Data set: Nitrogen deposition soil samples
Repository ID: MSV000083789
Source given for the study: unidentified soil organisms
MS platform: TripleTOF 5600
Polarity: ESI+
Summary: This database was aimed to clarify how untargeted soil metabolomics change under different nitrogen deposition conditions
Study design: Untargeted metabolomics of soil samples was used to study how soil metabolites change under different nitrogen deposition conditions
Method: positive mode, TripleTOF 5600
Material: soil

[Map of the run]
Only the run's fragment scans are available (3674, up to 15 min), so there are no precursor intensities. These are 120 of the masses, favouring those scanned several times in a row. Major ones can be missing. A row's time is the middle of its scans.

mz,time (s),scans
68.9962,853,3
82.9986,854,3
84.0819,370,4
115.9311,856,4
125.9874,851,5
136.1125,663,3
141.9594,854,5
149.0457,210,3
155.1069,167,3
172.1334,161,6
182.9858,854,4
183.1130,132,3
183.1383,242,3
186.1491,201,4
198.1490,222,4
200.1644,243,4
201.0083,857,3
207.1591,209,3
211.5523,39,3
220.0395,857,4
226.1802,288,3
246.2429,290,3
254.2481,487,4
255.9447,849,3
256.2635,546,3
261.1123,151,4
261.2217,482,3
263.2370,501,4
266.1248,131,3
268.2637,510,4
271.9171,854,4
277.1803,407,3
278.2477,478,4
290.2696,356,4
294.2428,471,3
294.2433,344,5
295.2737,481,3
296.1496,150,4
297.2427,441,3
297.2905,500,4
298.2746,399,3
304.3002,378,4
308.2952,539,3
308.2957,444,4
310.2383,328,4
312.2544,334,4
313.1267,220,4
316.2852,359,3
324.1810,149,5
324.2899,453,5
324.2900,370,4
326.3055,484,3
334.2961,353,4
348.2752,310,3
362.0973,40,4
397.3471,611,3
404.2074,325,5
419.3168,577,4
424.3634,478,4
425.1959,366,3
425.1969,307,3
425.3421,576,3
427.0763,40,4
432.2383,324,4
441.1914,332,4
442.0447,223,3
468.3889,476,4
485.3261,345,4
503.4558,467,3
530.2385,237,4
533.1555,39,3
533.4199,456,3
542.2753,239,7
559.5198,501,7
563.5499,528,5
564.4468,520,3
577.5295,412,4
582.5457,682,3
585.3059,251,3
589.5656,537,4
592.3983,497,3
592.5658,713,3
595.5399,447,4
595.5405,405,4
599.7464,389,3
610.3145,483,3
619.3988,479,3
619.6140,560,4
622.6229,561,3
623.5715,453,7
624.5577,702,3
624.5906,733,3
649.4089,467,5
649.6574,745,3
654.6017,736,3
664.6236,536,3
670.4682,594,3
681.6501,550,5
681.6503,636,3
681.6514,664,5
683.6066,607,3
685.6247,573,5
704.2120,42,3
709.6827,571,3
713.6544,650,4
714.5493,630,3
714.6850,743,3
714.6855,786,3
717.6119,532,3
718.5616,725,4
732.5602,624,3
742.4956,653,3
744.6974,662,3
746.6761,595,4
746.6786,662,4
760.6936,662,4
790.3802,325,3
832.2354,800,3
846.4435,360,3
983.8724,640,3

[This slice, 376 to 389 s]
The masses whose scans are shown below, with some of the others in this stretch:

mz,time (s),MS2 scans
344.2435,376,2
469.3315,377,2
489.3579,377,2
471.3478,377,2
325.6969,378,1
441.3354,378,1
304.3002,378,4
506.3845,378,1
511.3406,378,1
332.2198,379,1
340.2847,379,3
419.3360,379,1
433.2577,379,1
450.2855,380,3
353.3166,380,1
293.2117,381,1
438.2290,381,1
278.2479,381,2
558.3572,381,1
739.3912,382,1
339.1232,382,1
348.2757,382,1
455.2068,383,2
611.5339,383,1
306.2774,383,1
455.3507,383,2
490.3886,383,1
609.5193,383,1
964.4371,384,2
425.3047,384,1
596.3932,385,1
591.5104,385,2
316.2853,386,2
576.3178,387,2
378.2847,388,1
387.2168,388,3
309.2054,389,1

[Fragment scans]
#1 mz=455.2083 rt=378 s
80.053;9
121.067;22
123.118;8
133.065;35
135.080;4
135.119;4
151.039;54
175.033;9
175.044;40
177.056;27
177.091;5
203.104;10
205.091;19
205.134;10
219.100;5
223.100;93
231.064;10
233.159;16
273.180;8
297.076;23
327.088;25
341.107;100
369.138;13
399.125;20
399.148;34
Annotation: Ion formula C26H31O7+; adduct and structure open. A better scan would help confirm this.

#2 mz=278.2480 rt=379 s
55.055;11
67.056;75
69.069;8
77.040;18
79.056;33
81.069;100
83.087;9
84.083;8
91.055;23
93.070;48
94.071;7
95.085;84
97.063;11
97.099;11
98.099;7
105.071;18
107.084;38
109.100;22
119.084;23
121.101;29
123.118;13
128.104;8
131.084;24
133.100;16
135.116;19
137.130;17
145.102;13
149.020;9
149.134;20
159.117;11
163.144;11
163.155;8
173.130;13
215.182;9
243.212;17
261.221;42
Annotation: Ion formula C18H32NO+; adduct and structure open. Estimated probability 0.98.
Fragment ions:
55.055 C4H7+
67.056 C5H7+
69.069 C5H9+
77.040 C6H5+
79.056 C6H7+
81.069 C6H9+
83.087 C6H11+
84.083 C5H10N+
91.055 C7H7+
93.070 C7H9+
95.085 C7H11+
105.071 C8H9+
107.084 C8H11+
109.100 C8H13+
121.101 C9H13+
123.118 C9H15+
133.100 C10H13+
135.116 C10H15+
145.102 C11H13+
149.134 C11H17+
243.212 C18H27+
261.221 C18H29O+

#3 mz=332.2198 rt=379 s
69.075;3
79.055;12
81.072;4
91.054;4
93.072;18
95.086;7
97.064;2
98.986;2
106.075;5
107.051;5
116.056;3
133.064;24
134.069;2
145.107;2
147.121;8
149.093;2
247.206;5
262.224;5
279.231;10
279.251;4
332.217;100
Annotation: Fragments with one fitting formula: 95.086 C7H11+, 79.055 C6H7+.

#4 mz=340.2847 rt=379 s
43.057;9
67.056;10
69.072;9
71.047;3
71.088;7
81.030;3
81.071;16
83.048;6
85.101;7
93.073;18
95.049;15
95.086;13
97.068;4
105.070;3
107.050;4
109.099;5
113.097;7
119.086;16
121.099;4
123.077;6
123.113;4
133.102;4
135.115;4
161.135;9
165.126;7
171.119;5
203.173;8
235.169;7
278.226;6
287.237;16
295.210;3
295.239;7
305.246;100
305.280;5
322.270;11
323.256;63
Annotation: Likely formula C20H34O3 ([M+NH4]+, ion C20H38NO3+). Estimated probability 0.75.
Possible structures for C20H34O3 [M+NH4]+ (probability):
CCCCCCc1ccc(CCCCCCCCCC(=O)O)o1 (in silico) (0.05)
9-(5-hexyl-3-methylfuran-2-yl)nonanoic acid, CCCCCCc1cc(C)c(CCCCCCCCC(=O)O)o1 (0.03)
9-(5-heptylfuran-2-yl)nonanoic acid, CCCCCCCc1ccc(CCCCCCCCC(=O)O)o1 (0.03)
something else (0.89)
Fragment ions:
67.056 C5H7+
81.071 C6H9+
83.048 C5H7O+
85.101 C6H13+
95.049 C6H7O+
95.086 C7H11+
113.097 C7H13O+
119.086 C9H11+
133.102 C10H13+
171.119 C13H15+
287.237 C20H31O+
305.246 C20H33O2+
323.256 C20H35O3+

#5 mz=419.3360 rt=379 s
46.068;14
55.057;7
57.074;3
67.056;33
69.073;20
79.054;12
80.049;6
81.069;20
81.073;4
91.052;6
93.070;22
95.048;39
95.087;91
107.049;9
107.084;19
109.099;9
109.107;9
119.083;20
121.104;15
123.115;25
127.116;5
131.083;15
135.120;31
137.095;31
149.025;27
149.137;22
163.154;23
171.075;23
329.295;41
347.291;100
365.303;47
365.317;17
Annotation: Best ion formula, uncertain: C23H47O6+. A better scan would help confirm this.

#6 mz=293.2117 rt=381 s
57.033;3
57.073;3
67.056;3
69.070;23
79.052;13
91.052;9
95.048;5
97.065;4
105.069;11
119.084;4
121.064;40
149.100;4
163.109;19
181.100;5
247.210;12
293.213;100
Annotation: Best ion formula, uncertain: C18H29O3+. Estimated probability 0.87.
Fragment ions:
57.033 C3H5O+
67.056 C5H7+
69.070 C5H9+
95.048 C6H7O+
97.065 C6H9O+
105.069 C8H9+
121.064 C8H9O+
293.213 C18H29O3+ precursor

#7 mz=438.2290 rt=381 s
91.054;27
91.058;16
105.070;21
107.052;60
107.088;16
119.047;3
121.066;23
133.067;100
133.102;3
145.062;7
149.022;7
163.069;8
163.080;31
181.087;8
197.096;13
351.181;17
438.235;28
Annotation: Best ion formula, uncertain: C26H32NO5+. A better scan would help confirm this.

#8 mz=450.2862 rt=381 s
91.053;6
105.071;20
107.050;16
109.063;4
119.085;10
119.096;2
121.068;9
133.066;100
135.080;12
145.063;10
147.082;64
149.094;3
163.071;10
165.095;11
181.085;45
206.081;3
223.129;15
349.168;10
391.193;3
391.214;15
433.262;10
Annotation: Likely formula C25H36O6 ([M+NH4]+, ion C25H40NO6+). Estimated probability 0.99. Class: Benzene and substituted derivatives.
Fragment ions:
91.053 C7H7+
105.071 C8H9+
107.050 C7H7O+
119.085 C9H11+
133.066 C9H9O+
135.080 C9H11O+
147.082 C10H11O+
181.085 C10H13O3+
349.168 C19H25O6+
391.214 C22H31O6+
433.262 C25H37O6+

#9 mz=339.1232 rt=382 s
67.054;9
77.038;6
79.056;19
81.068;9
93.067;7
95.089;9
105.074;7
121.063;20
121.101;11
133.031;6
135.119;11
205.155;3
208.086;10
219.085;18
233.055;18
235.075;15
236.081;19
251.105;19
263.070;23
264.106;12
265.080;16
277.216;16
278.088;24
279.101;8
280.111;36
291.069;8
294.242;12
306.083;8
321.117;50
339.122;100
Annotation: Mass differences fit C2H4O2 to 279.101. Fragments with one fitting formula: 121.101 C9H13+.

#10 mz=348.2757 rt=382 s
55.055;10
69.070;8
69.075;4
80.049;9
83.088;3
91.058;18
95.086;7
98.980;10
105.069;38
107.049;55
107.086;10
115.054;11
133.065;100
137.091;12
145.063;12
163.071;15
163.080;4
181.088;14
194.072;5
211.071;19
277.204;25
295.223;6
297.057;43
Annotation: Fragments with one fitting formula: 95.086 C7H11+, 69.070 C5H9+, 55.055 C4H7+.

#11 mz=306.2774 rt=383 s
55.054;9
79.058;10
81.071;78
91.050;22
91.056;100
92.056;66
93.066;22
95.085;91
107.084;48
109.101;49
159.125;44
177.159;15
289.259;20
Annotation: Best ion formula, uncertain: C20H36NO+. This ion alone may not settle the call.

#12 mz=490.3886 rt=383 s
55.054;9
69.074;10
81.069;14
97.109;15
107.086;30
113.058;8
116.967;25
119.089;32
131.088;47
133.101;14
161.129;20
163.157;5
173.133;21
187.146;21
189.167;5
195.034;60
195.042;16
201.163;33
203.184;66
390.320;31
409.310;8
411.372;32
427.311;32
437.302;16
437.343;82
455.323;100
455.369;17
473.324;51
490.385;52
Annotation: Fragments with one fitting formula: 173.133 C13H17+, 107.086 C8H11+, 55.054 C4H7+.

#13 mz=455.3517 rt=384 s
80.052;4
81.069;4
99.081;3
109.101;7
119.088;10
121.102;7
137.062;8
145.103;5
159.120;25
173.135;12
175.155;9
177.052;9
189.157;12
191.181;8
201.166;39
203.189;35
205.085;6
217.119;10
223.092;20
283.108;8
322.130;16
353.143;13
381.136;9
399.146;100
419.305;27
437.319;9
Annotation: Best ion formula, uncertain: C30H47O3+.

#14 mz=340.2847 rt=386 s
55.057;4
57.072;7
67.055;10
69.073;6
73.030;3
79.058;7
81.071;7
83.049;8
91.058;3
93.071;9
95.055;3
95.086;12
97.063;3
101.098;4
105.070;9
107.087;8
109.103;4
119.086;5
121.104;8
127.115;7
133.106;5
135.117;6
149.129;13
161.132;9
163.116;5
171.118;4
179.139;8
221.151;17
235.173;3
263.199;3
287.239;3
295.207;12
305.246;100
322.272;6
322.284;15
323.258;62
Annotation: Likely formula C20H34O3 ([M+NH4]+, ion C20H38NO3+). Estimated probability 0.75.
Possible structures for C20H34O3 [M+NH4]+ (probability):
CCCCCCc1ccc(CCCCCCCCCC(=O)O)o1 (in silico) (0.05)
9-(5-hexyl-3-methylfuran-2-yl)nonanoic acid, CCCCCCc1cc(C)c(CCCCCCCCC(=O)O)o1 (0.03)
9-(5-heptylfuran-2-yl)nonanoic acid, CCCCCCCc1ccc(CCCCCCCCC(=O)O)o1 (0.03)
something else (0.89)
Fragment ions:
67.055 C5H7+
81.071 C6H9+
83.049 C5H7O+
93.071 C7H9+
95.086 C7H11+
105.070 C8H9+
107.087 C8H11+
119.086 C9H11+
135.117 C10H15+
161.132 C12H17+
171.118 C13H15+
305.246 C20H33O2+
322.272 C20H36NO2+
323.258 C20H35O3+

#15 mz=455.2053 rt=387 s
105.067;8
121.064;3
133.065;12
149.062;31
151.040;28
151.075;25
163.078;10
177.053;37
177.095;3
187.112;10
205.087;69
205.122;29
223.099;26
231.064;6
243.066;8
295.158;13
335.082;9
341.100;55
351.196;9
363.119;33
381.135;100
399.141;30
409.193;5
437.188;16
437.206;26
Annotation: Likely formula C26H30O7 ([M+H]+, ion C26H31O7+). Estimated probability 0.79.
Fragment ions:
133.065 C9H9O+
151.040 C8H7O3+
151.075 C9H11O2+
187.112 C13H15O+
205.087 C12H13O3+
205.122 C13H17O2+
223.099 C12H15O4+
231.064 C13H11O4+
243.066 C14H11O4+
295.158 C16H23O5+
341.100 C19H17O6+
351.196 C23H27O3+
381.135 C22H21O6+
399.141 C22H23O7+

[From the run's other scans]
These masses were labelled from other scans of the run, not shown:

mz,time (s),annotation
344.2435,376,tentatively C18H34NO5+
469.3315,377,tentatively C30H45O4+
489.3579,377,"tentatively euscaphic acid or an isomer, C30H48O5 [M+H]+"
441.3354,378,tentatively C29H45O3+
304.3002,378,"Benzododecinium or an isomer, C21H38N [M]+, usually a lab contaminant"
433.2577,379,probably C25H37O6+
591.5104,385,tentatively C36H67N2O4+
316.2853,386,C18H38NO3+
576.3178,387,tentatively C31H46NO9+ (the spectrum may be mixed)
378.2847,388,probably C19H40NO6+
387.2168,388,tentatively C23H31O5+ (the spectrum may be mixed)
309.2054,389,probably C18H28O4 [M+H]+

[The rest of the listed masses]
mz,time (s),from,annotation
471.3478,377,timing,probably [M+H-H2O]+ of the molecule that gives 489.3579 (tentatively euscaphic acid or an isomer)
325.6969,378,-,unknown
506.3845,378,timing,probably [M+NH4]+ of the molecule that gives 489.3579 (tentatively euscaphic acid or an isomer)
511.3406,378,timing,probably [M+Na]+ of the molecule that gives 489.3579 (tentatively euscaphic acid or an isomer)
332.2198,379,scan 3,unknown
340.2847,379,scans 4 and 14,probably C20H34O3 [M+NH4]+
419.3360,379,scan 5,tentatively C23H47O6+
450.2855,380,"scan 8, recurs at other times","probably C25H36O6 [M+NH4]+ (perhaps background, or a peak's tail)"
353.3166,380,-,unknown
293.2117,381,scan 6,tentatively C18H29O3+
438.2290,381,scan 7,tentatively C26H32NO5+
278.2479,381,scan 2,C18H32NO+
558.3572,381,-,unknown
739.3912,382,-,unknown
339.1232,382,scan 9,unknown
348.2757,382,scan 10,unknown
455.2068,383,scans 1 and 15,probably C26H30O7 [M+H]+
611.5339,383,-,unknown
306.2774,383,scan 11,tentatively C20H36NO+
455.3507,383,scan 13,tentatively C30H47O3+
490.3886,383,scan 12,unknown
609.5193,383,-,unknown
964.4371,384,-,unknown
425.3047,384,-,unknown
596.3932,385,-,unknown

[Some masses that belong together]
- At 377 s, 4 masses probably come from one molecule, tentatively euscaphic acid or an isomer (C30H48O5): 489.3579 [M+H]+, 511.3406 [M+Na]+, 506.3845 [M+NH4]+ and 471.3478 [M+H-H2O]+.